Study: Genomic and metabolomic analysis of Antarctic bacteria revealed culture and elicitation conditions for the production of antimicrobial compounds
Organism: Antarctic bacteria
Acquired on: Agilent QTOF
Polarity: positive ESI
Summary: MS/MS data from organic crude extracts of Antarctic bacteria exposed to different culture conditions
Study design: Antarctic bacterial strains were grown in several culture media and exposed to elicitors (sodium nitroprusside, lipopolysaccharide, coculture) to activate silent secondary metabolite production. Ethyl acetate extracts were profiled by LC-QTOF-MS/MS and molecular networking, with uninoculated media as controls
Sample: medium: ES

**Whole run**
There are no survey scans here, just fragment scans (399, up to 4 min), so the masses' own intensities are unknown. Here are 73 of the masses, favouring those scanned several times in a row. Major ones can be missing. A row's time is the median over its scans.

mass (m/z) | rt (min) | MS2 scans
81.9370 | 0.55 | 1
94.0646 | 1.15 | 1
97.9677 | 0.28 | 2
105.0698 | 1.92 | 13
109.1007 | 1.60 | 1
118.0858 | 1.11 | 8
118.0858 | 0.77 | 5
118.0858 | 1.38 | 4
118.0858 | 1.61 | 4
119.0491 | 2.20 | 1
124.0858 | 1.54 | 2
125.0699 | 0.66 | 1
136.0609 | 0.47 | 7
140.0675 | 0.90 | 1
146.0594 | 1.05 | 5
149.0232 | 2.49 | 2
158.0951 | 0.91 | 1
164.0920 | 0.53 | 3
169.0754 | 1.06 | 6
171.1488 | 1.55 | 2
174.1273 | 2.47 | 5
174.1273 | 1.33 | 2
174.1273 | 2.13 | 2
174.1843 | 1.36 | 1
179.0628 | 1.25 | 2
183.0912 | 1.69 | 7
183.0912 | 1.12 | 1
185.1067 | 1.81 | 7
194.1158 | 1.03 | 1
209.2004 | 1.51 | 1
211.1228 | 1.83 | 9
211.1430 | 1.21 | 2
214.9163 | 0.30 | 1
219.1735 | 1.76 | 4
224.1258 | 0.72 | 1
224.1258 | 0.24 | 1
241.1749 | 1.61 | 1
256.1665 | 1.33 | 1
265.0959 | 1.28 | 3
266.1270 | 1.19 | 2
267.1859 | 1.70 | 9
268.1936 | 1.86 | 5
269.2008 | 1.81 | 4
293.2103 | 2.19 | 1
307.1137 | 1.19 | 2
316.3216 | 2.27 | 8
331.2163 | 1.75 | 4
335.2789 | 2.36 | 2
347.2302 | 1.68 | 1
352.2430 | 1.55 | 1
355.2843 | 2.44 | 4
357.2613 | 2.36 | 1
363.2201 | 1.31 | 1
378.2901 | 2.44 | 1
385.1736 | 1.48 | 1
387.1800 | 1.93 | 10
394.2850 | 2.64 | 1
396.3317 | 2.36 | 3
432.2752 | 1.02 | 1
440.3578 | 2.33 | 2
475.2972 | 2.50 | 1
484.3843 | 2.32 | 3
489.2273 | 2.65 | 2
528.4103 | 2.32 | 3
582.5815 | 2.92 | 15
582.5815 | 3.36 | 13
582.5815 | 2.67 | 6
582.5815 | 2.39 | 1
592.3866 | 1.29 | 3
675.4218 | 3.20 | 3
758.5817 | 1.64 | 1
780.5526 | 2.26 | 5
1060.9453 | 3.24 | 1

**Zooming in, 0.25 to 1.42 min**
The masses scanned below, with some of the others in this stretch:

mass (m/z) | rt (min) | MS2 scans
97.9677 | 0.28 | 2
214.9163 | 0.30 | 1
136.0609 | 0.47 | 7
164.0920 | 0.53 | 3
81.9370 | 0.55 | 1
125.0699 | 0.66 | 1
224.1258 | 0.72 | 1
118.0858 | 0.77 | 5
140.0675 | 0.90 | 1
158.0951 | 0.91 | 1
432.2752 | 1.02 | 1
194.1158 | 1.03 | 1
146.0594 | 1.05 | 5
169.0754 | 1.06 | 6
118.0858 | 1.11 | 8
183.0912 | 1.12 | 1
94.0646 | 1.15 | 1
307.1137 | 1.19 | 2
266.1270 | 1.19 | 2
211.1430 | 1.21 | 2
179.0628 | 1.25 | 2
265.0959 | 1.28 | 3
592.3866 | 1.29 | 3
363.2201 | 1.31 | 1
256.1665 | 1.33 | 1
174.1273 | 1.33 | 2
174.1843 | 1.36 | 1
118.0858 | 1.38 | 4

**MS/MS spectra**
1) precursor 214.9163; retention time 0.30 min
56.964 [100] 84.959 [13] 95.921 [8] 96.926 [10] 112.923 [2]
Likely inorganic or metal-containing ion. Confidence 0.80.

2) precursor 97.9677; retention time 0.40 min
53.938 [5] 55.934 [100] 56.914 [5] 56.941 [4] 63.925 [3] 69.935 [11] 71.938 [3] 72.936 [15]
Likely inorganic or metal-containing ion. Confidence 0.80.

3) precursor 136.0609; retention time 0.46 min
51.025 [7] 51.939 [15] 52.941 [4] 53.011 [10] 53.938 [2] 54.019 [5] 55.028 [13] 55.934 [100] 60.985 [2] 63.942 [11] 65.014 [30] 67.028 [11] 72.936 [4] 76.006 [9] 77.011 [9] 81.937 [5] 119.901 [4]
Fragment formulas: 67.028 C3H3N2+, 65.014 C3HN2+, 55.028 C2H3N2+. Ion formula probably C5H6N5+. Some main peaks are unassigned, so the spectrum may be mixed.

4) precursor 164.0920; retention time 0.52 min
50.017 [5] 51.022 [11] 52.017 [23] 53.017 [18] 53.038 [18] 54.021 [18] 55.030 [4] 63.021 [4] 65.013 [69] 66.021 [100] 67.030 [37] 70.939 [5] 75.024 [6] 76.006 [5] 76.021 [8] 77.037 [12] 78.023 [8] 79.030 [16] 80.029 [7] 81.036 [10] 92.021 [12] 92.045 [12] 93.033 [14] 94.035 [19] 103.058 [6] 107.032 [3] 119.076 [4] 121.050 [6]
Assigned product ions: 79.030 C4H3N2+, 67.030 C3H3N2+, 65.013 C3HN2+, 53.038 C4H5+, 52.017 C3H2N+, 51.022 C4H3+. Tentatively 6-dimethylaminopurine, CN(C)c1ncnc2nc[nH]c12 (C7H9N5, [M+H]+). Confidence 0.53.
Possible structures for C7H9N5 [M+H]+ (probability):
- 6-dimethylaminopurine, CN(C)c1ncnc2nc[nH]c12, p=53%
- N,N-dimethylpurin-4-amine, CN(C)C12N=CN=CC1=NC=N2, p=3%
- not listed, p=44%

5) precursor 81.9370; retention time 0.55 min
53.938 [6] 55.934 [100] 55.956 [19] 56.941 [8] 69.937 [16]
Likely inorganic or metal-containing ion. Confidence 0.80.

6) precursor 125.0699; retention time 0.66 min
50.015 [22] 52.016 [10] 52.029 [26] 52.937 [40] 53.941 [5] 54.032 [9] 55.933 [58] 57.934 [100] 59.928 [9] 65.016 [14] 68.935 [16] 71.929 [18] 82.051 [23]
Ion formula probably C6H9N2O+. This scan alone may not settle the call. Some main peaks are unassigned, so the spectrum may be mixed.

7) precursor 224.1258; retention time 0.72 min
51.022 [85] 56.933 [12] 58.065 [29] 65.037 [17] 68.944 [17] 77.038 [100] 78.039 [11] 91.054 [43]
The ion is C12H18NO3+. This scan alone may not settle the call. Confidence 0.90.

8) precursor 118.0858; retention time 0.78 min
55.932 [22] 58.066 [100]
Losses from the precursor: C2H4O2 to 58.066. The ion is C5H12NO2+. Confidence 0.98.

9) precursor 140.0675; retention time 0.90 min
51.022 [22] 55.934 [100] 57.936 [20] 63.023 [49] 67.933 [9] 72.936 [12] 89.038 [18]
The ion is C5H11NNaO2+. Another ion of the same compound would help confirm this. Some main peaks are unassigned, so the spectrum may be mixed.

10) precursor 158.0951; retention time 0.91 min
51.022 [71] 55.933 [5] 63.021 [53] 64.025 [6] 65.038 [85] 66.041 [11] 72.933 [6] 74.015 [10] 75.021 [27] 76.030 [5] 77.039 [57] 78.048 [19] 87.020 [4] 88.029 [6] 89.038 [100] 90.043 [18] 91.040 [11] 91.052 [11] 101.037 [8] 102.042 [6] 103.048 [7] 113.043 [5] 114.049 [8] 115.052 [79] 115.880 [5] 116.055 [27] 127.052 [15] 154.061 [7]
Losses from the precursor: CH5N to 127.052. Low-mass fragments fit 77.039 C6H5+. Formula: undetermined. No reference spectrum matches.

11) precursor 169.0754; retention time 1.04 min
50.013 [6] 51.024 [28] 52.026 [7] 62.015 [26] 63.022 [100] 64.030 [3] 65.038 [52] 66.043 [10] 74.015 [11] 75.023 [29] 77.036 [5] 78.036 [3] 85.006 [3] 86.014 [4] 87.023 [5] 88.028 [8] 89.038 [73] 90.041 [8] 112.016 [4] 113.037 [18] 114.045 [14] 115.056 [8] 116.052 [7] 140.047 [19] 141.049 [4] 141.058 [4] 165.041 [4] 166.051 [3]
Peaks explained: 89.038 C7H5+, 65.038 C5H5+, 63.022 C5H3+. Tentatively Norharman, c1ccc2c(c1)[nH]c1cnccc12 (C11H8N2, [M+H]+). Confidence 0.53.
Possible structures for C11H8N2 [M+H]+ (probability):
- Norharman, c1ccc2c(c1)[nH]c1cnccc12, p=53%
- C1=Cc2c[nH]c3cccc(c23)C=N1, p=4%
- not listed, p=43%

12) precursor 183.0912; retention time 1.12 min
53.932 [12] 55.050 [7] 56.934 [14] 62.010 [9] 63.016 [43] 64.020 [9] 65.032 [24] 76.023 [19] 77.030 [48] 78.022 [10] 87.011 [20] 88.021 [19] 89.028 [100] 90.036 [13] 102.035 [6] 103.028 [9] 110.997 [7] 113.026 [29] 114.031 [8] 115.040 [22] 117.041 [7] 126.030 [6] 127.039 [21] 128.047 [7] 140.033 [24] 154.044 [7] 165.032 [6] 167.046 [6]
Ion formula probably C12H11N2+. This scan alone may not settle the call. Some main peaks are unassigned, so the spectrum may be mixed.

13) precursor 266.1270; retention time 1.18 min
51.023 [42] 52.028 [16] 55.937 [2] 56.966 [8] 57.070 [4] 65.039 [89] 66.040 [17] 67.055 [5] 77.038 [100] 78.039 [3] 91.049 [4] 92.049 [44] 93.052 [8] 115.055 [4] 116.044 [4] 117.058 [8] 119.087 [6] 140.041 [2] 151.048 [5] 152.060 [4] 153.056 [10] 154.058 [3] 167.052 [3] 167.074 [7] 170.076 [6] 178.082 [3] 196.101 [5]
Assigned product ions: 92.049 C6H6N+, 77.038 C6H5+, 65.039 C5H5+, 51.023 C4H3+. Ion C16H16N3O+, likely [M+H]+ of C16H15N3O; structure open. Confidence 0.72.

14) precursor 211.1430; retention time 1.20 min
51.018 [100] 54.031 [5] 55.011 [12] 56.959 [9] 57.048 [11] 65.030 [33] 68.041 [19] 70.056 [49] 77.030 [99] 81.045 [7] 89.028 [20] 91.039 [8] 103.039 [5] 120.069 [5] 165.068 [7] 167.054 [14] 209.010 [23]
Ion formula probably C11H19N2O2+. This scan alone may not settle the call. Some main peaks are unassigned, so the spectrum may be mixed.

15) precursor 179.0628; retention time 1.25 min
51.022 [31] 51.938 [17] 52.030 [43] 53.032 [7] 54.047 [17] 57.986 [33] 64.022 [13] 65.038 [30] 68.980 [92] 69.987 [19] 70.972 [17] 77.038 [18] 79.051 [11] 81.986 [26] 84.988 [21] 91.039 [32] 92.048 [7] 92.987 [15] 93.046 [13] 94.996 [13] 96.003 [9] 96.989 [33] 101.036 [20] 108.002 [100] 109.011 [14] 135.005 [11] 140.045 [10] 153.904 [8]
Ion C9H11N2S+, likely [M+H]+ of C9H10N2S; structure open. Confidence 0.71.

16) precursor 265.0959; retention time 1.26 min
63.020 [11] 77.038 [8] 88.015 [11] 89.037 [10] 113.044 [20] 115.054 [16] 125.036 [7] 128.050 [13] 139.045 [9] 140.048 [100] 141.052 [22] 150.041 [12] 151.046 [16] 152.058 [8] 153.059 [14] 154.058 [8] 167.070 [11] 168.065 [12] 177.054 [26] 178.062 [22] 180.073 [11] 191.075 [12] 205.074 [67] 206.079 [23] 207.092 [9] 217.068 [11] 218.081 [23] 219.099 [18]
Losses from the precursor: C2H4O2 to 205.074. Fragments: 207.092 C14H11N2+, 205.074 C14H9N2+, 140.048 C10H6N+, 128.050 C9H6N+, 115.054 C9H7+, 89.037 C7H5+. Ion formula probably C16H13N2O2+. Confidence 0.68.
Possible structures for C16H12N2O2 [M+H]+ (probability):
- Perlolyrine, OCc1ccc(-c2nccc3c2[nH]c2ccccc23)o1, p=47%
- not listed, p=53%

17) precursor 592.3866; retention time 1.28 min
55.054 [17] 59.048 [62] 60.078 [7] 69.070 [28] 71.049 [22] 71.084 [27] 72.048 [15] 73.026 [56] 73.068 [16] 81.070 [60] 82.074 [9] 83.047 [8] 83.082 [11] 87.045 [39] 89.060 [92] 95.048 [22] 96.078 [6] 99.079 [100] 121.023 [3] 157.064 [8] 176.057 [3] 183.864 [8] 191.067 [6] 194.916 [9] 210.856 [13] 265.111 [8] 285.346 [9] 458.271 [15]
Ion formula probably C26H58NO13+. Confidence 0.51.
Possible structures for C26H54O13 [M+NH4]+ (probability):
- CCC(CO)(COCCOCCOCCOCCOCCO)COCCOCCOCCOCCOCCO (in silico), p=11%
- not listed, p=89%

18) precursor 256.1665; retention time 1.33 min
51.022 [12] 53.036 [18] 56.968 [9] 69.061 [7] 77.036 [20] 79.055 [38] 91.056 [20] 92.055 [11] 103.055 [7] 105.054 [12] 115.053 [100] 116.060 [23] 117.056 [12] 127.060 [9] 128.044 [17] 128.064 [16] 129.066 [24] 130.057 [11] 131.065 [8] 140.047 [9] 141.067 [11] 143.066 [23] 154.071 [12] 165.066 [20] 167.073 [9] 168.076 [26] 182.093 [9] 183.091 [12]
Ion formula probably C17H22NO+. This scan alone may not settle the call. Some main peaks are unassigned, so the spectrum may be mixed.

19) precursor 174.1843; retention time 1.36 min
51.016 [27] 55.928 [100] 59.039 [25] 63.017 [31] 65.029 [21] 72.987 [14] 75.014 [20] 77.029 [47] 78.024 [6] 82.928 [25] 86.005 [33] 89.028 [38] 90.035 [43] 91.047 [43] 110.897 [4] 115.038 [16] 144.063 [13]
Ion formula probably C10H24NO+. This scan alone may not settle the call. Some main peaks are unassigned, so the spectrum may be mixed.

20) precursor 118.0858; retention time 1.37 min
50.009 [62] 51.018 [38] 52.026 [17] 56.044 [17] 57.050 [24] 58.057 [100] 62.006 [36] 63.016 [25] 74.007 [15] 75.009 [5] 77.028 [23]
The ion is C5H12NO2+. This scan alone may not settle the call. Some main peaks are unassigned, so the spectrum may be mixed.

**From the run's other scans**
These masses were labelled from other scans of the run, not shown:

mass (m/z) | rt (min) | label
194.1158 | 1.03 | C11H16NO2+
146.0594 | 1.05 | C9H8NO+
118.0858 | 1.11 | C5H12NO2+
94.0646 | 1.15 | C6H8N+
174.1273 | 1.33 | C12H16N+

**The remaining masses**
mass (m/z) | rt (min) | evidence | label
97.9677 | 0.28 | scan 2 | probably an inorganic or metal-containing ion
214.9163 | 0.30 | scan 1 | probably an inorganic or metal-containing ion
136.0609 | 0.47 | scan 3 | tentatively C5H6N5+ (the spectrum may be mixed)
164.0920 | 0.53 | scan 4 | tentatively 6-dimethylaminopurine, C7H9N5 [M+H]+
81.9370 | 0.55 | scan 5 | probably an inorganic or metal-containing ion
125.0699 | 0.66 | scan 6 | tentatively C6H9N2O+ (the spectrum may be mixed)
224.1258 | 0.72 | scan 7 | probably C12H18NO3+
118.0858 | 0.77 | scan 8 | C5H12NO2+
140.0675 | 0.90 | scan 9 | probably C5H11NNaO2+ (the spectrum may be mixed)
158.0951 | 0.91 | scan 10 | not assigned
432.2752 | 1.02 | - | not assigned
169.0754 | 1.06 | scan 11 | tentatively Norharman, C11H8N2 [M+H]+
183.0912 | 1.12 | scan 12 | tentatively C12H11N2+ (the spectrum may be mixed)
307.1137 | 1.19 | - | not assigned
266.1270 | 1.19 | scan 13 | probably C16H15N3O [M+H]+
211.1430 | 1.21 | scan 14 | tentatively C11H19N2O2+ (the spectrum may be mixed)
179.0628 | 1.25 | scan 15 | probably C9H10N2S [M+H]+
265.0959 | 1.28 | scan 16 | tentatively C16H13N2O2+
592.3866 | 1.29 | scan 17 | tentatively C26H58NO13+
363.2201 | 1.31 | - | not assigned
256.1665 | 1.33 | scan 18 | tentatively C17H22NO+ (the spectrum may be mixed)
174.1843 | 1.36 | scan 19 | tentatively C10H24NO+ (the spectrum may be mixed)
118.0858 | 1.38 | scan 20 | probably C5H12NO2+ (the spectrum may be mixed)